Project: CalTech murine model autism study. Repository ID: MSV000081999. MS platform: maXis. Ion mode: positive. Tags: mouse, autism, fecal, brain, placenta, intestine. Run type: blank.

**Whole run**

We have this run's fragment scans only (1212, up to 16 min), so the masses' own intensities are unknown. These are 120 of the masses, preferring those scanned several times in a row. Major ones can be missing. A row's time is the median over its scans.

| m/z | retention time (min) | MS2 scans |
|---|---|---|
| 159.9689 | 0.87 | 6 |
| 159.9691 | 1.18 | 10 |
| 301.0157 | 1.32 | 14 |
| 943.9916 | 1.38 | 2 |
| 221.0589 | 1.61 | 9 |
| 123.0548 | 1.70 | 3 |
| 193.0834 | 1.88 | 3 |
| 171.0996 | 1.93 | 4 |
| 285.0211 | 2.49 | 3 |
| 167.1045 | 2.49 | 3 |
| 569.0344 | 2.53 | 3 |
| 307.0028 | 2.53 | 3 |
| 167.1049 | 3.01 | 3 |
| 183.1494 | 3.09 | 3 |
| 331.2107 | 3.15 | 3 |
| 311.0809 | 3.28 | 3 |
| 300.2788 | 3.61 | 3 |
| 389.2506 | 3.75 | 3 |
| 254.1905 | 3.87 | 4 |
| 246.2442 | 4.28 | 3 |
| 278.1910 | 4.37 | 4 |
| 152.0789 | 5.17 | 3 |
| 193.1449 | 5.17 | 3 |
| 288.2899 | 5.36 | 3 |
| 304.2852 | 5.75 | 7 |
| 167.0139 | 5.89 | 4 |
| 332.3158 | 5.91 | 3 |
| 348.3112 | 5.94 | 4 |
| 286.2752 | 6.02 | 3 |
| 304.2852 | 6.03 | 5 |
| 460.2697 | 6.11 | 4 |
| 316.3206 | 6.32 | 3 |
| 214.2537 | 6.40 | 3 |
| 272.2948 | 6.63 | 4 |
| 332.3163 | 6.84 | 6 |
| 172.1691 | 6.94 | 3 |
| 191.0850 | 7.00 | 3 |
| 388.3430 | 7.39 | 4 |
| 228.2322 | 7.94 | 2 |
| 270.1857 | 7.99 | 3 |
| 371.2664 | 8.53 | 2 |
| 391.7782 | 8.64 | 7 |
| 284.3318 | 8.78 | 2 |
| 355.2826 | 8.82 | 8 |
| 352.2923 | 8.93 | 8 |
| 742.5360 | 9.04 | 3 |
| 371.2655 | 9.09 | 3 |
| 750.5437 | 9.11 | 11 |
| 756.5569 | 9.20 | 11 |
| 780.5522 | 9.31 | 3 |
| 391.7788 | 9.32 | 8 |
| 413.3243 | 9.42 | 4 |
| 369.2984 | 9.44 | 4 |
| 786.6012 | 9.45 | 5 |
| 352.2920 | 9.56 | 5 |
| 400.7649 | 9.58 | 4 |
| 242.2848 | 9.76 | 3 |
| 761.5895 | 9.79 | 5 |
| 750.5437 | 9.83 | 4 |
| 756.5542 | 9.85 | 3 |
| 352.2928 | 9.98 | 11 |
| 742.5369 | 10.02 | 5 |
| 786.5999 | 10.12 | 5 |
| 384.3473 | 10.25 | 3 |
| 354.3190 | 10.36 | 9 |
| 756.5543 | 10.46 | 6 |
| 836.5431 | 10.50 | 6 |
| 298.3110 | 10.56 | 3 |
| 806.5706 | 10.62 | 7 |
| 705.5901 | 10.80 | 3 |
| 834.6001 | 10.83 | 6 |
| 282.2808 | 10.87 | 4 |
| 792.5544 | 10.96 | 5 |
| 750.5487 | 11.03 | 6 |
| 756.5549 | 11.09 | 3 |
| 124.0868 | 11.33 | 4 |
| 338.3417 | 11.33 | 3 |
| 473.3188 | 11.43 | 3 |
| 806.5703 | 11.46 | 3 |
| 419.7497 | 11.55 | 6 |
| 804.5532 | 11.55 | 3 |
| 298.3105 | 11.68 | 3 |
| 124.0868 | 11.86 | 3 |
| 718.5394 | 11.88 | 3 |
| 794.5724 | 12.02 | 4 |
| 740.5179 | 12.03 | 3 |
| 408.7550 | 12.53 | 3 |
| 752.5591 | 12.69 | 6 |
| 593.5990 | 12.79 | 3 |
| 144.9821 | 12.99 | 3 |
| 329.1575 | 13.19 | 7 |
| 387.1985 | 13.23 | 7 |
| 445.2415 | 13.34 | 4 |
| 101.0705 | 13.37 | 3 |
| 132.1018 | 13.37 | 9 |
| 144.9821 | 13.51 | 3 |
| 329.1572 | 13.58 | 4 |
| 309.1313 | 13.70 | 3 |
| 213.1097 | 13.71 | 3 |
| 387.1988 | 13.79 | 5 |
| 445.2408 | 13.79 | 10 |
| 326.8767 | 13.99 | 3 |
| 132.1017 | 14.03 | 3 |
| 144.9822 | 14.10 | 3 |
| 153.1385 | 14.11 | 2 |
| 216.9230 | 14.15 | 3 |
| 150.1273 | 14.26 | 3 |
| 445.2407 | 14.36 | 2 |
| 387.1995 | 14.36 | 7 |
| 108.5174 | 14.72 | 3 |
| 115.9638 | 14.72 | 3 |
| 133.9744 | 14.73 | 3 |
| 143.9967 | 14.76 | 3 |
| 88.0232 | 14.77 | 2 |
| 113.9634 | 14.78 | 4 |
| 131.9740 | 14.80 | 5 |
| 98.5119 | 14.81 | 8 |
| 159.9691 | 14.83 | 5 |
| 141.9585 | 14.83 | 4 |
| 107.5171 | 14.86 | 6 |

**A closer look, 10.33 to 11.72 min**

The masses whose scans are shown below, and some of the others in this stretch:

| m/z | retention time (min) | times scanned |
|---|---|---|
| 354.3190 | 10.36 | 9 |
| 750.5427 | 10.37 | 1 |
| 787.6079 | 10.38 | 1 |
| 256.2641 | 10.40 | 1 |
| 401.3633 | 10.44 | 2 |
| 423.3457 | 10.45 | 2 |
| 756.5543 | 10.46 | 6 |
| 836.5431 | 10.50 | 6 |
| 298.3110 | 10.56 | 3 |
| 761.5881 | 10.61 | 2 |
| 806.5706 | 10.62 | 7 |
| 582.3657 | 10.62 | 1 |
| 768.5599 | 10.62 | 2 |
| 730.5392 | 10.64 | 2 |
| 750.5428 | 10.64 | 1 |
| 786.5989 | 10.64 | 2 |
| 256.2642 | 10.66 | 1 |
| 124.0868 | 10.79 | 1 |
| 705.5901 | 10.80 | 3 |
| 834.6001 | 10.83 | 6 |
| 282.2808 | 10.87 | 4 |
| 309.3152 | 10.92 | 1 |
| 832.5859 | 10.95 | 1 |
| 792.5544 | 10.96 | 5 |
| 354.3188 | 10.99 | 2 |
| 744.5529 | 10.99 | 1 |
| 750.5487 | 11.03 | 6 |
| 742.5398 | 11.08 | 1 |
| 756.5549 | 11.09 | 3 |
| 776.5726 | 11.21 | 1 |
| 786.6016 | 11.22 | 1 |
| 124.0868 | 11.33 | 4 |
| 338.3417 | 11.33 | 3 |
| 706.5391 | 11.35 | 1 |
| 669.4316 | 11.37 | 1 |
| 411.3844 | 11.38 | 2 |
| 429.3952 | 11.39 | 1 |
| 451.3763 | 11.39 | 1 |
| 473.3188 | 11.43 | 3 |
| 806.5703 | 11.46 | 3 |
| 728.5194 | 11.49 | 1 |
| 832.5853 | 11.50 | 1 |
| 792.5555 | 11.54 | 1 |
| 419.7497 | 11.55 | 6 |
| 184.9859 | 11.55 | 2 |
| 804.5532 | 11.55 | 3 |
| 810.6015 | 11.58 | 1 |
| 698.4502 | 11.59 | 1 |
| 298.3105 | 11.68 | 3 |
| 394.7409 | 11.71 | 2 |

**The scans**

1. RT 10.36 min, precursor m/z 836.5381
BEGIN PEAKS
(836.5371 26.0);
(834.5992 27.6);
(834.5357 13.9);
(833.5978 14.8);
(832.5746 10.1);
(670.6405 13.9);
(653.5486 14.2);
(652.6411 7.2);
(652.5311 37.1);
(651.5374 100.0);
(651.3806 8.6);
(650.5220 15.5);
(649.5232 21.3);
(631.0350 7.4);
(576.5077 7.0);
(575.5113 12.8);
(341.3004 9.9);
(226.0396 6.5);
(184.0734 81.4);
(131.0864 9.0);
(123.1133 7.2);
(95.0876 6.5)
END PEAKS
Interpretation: PS 40:6, C46H78NO10P, [M+H]+; phosphatidylserine by its class-specific fragments. Sum composition; the individual chains are not resolved.
Annotated peaks: 131.0864 = C10H11+ | 576.5077 = C33H71NO4P+ | 653.5486 = C43H73O4+ | 836.5371 = precursor

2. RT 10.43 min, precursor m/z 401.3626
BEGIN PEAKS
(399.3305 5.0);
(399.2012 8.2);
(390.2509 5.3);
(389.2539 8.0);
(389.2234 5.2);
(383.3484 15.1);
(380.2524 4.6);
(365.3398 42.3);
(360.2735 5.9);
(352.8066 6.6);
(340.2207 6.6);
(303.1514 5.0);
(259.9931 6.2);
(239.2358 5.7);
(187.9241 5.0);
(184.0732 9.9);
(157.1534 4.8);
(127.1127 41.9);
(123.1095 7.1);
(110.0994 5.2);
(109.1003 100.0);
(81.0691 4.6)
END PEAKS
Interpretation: Ion formula C24H49O4+; adduct and structure open. (p = 0.97).
Annotated peaks: 81.0691 = C6H9+ | 109.1003 = C8H13+ | 127.1127 = C8H15O+ | 239.2358 = C16H31O+ | 365.3398 = C24H45O2+ | 383.3484 = C24H47O3+

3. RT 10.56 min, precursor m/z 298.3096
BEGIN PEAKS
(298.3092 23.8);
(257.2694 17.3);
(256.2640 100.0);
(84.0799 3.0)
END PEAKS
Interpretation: C19H40NO+; most likely C19H39NO as [M+H]+. No structure assigned. (p = 0.88).
Annotated peaks: 256.2640 = C16H34NO+ | 298.3092 = precursor

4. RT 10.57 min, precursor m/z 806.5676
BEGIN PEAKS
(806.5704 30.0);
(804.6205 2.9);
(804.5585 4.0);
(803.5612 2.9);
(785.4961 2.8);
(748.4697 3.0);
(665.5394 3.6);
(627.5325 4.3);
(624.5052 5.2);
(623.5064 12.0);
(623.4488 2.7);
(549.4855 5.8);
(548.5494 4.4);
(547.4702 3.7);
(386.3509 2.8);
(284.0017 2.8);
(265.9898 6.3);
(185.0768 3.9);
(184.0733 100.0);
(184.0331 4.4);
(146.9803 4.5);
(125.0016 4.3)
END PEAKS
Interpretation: C46H81NO8P+; most likely C46H80NO8P as [M+H]+. No structure assigned. (p = 0.82).
Annotated peaks: 184.0733 = C5H15NO4P+ | 549.4855 = C35H65O4+ | 627.5325 = C41H71O4+ | 806.5704 = precursor

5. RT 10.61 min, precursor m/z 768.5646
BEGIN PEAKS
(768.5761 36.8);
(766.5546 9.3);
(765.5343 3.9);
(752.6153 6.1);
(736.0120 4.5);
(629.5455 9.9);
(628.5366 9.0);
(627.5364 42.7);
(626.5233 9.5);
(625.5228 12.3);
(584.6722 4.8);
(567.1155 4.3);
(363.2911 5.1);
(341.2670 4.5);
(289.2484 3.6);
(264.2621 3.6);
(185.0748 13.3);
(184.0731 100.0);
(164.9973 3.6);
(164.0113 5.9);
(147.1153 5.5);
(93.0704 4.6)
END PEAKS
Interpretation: Tentatively the lipid SM 37:6;O3 (C42H75N2O7P, [M+NH4]+). (p = 0.58).
Annotated peaks: 93.0704 = C7H9+ | 147.1153 = C11H15+ | 164.0113 = C4H7NO4P+ | 184.0731 = C5H15NO4P+ | 341.2670 = C20H37O4+

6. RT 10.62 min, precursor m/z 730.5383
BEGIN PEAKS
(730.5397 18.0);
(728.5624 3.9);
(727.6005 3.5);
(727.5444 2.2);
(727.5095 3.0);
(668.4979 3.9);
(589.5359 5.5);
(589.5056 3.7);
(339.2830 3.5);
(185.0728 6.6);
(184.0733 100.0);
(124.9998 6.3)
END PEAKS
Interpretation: Lipid: PC 32:2 (C40H76NO8P, [M+H]+). Only the total of carbons and double bonds is known.
Annotated peaks: 124.9998 = C2H6O4P+ | 184.0733 = C5H15NO4P+ | 730.5397 = precursor

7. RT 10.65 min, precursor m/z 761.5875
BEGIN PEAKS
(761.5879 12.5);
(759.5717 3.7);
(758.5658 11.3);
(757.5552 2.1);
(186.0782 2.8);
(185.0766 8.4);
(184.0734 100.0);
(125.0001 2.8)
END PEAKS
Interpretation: Tentatively the lipid PC 34:1 (C42H82NO8P, [M+H]+). What was isolated is the M+1 isotope of that ion. (p = 0.56)

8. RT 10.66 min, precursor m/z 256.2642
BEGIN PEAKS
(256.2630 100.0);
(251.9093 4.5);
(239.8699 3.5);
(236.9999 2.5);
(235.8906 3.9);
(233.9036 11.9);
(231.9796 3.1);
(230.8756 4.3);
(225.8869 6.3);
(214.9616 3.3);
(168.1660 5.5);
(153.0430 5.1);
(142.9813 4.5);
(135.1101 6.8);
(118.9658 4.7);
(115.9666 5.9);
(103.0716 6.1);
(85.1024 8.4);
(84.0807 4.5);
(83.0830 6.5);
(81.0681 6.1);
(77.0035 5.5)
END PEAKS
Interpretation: Ion formula probably C16H34NO+. Possibly formed in the source.

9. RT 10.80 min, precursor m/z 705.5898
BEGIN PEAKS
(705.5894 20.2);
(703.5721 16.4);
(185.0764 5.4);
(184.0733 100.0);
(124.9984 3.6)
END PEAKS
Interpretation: SM 34:0;O2, C39H81N2O6P, [M+H]+; sphingomyelin by its class-specific fragments. Only the total of carbons and double bonds is known.
Annotated peaks: 184.0733 = C5H15NO4P+ | 705.5894 = precursor

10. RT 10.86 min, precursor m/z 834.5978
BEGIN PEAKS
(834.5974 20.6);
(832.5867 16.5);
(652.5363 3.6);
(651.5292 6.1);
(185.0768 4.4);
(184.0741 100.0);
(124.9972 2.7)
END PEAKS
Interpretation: Lipid: PC 40:6 (C48H84NO8P, [M+H]+).

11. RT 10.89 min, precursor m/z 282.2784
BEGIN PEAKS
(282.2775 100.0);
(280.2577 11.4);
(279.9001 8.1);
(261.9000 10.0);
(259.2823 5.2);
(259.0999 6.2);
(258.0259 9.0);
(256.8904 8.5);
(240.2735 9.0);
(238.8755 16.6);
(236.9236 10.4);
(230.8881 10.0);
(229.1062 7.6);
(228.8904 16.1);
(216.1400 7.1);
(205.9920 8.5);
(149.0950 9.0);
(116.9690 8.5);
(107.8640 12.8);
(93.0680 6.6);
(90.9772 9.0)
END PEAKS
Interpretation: Ion formula probably C18H36NO+. A better scan would help confirm this.

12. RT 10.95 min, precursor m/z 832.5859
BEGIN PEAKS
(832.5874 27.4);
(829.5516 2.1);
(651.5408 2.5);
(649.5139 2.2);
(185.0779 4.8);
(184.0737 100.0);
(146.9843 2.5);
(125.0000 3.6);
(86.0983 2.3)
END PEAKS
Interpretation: C48H83NO8P+; most likely C48H82NO8P as [M+H]+. No structure assigned. (p = 0.99).
Annotated peaks: 184.0737 = C5H15NO4P+ | 832.5874 = precursor

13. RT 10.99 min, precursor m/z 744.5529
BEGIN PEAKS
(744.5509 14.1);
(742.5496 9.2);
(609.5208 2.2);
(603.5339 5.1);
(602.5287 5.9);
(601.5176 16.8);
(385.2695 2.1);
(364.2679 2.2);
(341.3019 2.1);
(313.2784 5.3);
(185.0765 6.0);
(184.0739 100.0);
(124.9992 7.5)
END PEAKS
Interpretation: Ion formula C41H79NO8P+; adduct and structure open. (p = 0.99).
Annotated peaks: 124.9992 = C2H6O4P+ | 601.5176 = C39H69O4+ | 602.5287 = C35H73NO4P+ | 603.5339 = C39H71O4+ | 744.5509 = precursor

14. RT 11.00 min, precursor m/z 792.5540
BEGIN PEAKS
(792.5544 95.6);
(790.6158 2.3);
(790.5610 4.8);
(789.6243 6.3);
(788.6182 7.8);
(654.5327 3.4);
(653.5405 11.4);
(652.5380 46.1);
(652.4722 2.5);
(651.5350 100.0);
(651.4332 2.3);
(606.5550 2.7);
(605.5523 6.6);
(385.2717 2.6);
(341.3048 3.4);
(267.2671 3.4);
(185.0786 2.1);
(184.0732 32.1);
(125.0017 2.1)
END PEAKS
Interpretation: Ion formula C45H79NO8P+; adduct and structure open. (p = 1.00).
Annotated peaks: 184.0732 = C5H15NO4P+ | 651.5350 = C43H71O4+ | 792.5544 = precursor

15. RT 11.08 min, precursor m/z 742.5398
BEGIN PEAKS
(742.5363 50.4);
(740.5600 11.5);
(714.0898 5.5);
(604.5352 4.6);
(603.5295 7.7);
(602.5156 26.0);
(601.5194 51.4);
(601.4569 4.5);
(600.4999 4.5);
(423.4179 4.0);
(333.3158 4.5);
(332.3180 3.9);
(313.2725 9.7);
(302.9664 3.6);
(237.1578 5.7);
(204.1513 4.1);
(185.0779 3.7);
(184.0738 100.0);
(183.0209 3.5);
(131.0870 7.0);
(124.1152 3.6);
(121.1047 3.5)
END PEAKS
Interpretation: Ion formula C41H77NO8P+; adduct and structure open. (p = 0.99).
Annotated peaks: 184.0738 = C5H15NO4P+ | 313.2725 = C19H37O3+ | 333.3158 = C23H41O+ | 600.4999 = C38H66NO4+ | 601.4569 = C34H66O6P+ | 601.5194 = C39H69O4+ | 602.5156 = C38H68NO4+ | 742.5363 = precursor

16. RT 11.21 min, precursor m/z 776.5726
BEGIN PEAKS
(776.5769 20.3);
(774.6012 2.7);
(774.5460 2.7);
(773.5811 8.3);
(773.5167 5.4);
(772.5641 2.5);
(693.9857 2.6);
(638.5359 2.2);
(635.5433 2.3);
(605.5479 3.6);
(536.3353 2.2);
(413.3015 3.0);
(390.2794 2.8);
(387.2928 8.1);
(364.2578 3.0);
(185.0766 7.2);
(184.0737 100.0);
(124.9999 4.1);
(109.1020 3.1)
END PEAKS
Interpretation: Tentatively the lipid PC 34:1;O (C42H82NO9P, [M+H]+). (p = 0.67).
Annotated peaks: 124.9999 = C2H6O4P+ | 184.0737 = C5H15NO4P+ | 776.5769 = precursor

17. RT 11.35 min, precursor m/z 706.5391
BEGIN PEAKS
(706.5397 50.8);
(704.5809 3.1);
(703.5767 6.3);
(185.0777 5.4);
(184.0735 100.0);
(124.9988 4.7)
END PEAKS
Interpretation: [M+H]+ of PC 30:0, C38H76NO8P (rule-based lipid annotation).
Annotated peaks: 124.9988 = C2H6O4P+ | 184.0735 = C5H15NO4P+ | 706.5397 = precursor

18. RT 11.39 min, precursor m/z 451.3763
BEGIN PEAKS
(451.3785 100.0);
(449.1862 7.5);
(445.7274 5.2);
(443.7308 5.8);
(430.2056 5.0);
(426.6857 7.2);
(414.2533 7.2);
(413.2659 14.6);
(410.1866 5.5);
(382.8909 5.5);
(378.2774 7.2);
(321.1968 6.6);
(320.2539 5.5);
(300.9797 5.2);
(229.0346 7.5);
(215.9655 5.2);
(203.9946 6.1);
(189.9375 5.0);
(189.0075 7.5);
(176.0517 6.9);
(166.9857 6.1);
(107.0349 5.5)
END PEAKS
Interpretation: Ion formula probably C26H52NaO4+. This ion alone may not settle the call.

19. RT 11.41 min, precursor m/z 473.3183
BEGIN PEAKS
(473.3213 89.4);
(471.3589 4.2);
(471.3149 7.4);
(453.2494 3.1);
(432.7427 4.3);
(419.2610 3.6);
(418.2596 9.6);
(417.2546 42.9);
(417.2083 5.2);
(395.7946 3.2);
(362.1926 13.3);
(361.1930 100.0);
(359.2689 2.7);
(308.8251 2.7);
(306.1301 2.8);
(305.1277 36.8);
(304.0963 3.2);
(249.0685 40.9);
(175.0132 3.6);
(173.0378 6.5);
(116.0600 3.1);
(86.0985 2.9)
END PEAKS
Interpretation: C29H46O3P+; most likely C29H45O3P as [M+H]+. No structure assigned. (p = 0.90).
Annotated peaks: 305.1277 = C17H22O3P+ | 361.1930 = C21H30O3P+ | 417.2546 = C25H38O3P+ | 473.3213 = precursor
Candidates for C29H45O3P [M+H]+, with the chance of each: 25% CC(C)(C)c1ccc(OP(C)(=O)Oc2ccc(C(C)(C)C)cc2C(C)(C)C)c(C(C)(C)C)c1 | 14% bis(2,4-ditert-butylphenyl) methyl phosphite, COP(Oc1ccc(C(C)(C)C)cc1C(C)(C)C)Oc1ccc(C(C)(C)C)cc1C(C)(C)C | 11% Cc1cc(C(C)(C)C)c(OP(O)Oc2ccc(C(C)(C)C)cc2C(C)(C)C)c(C(C)(C)C)c1 | 50% something else

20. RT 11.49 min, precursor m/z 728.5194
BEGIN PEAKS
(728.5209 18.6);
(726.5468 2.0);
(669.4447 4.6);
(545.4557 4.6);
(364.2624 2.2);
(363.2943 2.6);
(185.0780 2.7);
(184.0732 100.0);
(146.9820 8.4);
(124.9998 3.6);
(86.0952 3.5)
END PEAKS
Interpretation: Ion formula probably C38H76NNaO8P+. (p = 0.87).
Annotated peaks: 146.9820 = C2H5NaO4P+ | 669.4447 = C35H67NaO8P+ | 728.5209 = precursor

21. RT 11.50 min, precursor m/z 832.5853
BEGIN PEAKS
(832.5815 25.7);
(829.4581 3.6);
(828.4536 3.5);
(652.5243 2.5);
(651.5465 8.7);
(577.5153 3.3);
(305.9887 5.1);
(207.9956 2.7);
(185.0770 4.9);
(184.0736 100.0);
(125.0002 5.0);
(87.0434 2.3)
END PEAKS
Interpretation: PC 40:7, C48H82NO8P, [M+H]+; phosphatidylcholine by its class-specific fragments.
Annotated peaks: 125.0002 = C2H6O4P+ | 184.0736 = C5H15NO4P+ | 832.5815 = precursor

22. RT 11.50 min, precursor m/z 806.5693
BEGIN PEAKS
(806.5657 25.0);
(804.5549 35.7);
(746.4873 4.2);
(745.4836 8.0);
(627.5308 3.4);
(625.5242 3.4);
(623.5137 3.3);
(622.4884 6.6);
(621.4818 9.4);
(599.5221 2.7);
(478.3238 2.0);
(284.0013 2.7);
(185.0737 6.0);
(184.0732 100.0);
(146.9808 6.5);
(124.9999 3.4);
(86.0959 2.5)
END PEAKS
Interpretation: C46H81NO8P+; most likely C46H80NO8P as [M+H]+. No structure assigned. (p = 0.92).
Annotated peaks: 184.0732 = C5H15NO4P+ | 806.5657 = precursor

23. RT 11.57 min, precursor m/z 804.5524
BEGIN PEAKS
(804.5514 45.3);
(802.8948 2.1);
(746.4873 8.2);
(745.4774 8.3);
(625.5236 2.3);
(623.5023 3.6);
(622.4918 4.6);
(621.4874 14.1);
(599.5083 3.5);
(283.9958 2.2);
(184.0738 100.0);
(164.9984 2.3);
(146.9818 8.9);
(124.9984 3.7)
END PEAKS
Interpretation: [M+H]+ of PC 38:7, C46H78NO8P. (p = 0.93).
Annotated peaks: 745.4774 = C43H70O8P+ | 804.5514 = precursor

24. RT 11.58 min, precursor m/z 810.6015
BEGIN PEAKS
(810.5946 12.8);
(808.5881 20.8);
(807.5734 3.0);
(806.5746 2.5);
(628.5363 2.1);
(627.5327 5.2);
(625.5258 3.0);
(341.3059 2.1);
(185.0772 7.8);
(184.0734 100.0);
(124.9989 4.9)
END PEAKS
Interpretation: Fragments are those of a phosphatidylcholine. Mass fits PC 38:4, C46H84NO8P, as [M+H]+.
Annotated peaks: 124.9989 = C2H6O4P+ | 184.0734 = C5H15NO4P+ | 627.5327 = C41H71O4+

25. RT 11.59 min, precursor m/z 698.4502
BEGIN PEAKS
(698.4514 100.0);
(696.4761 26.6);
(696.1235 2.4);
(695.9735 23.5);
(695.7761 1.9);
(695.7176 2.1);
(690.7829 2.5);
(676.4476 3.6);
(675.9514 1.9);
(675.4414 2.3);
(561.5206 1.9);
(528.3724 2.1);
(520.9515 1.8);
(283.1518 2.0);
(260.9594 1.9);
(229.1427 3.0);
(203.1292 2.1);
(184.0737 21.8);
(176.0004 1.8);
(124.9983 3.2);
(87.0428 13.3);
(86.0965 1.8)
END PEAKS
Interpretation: No annotation.

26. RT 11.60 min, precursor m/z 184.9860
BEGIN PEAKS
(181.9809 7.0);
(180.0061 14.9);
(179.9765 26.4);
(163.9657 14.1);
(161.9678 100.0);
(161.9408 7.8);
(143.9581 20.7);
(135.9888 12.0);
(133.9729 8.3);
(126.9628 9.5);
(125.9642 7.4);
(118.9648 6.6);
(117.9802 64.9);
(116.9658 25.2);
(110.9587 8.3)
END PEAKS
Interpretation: Reads as inorganic or metal-containing ion. (p = 0.80)

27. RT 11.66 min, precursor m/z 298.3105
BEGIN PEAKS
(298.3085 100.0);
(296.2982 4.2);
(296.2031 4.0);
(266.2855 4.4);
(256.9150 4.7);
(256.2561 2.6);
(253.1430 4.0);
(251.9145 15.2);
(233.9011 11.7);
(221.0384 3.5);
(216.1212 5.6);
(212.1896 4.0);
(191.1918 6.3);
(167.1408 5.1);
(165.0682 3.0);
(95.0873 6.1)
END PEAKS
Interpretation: Ion formula probably C19H40NO+.

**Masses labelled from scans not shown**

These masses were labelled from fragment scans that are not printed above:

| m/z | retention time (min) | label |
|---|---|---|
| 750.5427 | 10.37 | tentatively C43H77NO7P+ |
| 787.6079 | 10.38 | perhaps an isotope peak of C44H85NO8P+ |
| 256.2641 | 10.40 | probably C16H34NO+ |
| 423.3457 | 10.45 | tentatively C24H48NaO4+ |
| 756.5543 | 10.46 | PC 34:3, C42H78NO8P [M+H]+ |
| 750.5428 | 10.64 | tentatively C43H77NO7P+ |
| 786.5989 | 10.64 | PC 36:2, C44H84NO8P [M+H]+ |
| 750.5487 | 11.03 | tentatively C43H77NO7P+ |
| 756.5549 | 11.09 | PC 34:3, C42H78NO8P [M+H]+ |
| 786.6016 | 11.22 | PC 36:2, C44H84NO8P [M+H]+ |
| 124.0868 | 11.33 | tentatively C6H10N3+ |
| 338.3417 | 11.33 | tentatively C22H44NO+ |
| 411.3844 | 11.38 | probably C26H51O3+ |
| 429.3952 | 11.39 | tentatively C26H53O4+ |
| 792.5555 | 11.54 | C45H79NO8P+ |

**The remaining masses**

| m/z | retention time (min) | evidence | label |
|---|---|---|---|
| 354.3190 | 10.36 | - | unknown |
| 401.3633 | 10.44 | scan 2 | C24H49O4+ |
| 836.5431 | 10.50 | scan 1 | PS 40:6, C46H78NO10P [M+H]+ |
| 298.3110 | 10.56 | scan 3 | probably C19H39NO [M+H]+ |
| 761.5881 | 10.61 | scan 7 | perhaps an isotope peak of C42H83NO8P+ |
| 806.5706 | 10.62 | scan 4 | probably C46H80NO8P [M+H]+ |
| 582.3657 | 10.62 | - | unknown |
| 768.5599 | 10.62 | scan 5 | tentatively SM 37:6;O3, C42H75N2O7P [M+NH4]+ |
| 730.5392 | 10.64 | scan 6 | PC 32:2, C40H76NO8P [M+H]+ |
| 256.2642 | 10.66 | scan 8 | tentatively C16H34NO+ |
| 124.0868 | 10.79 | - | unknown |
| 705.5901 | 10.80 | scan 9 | SM 34:0;O2, C39H81N2O6P [M+H]+ |
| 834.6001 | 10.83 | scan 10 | PC 40:6, C48H84NO8P [M+H]+ |
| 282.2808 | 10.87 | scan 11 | tentatively C18H36NO+ |
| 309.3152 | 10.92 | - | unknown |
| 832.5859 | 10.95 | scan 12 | probably C48H82NO8P [M+H]+ |
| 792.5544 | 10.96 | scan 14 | C45H79NO8P+ |
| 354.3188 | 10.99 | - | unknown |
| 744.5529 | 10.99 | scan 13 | C41H79NO8P+ |
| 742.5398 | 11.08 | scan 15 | C41H77NO8P+ |
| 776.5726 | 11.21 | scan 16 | tentatively PC 34:1;O, C42H82NO9P [M+H]+ |
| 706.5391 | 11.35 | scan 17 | PC 30:0, C38H76NO8P [M+H]+ |
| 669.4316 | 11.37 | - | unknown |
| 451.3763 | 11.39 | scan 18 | tentatively C26H52NaO4+ |
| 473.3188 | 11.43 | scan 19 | probably C29H45O3P [M+H]+ |
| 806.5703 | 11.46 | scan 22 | probably C46H80NO8P [M+H]+ |
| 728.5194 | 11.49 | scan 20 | tentatively C38H76NNaO8P+ |
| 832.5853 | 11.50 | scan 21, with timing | PC 40:7, C48H82NO8P [M+H]+, though it may just be [M+Na]+ of the molecule that gives 810.6015 (PC 38:4) |
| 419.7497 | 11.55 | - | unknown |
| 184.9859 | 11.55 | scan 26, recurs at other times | probably an inorganic or metal-containing ion (perhaps background, or a peak's tail) |
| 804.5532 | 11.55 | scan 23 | PC 38:7, C46H78NO8P [M+H]+ |
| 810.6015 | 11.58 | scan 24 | PC 38:4, C46H84NO8P [M+H]+ |
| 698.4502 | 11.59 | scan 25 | unknown |
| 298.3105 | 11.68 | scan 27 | tentatively C19H40NO+ |
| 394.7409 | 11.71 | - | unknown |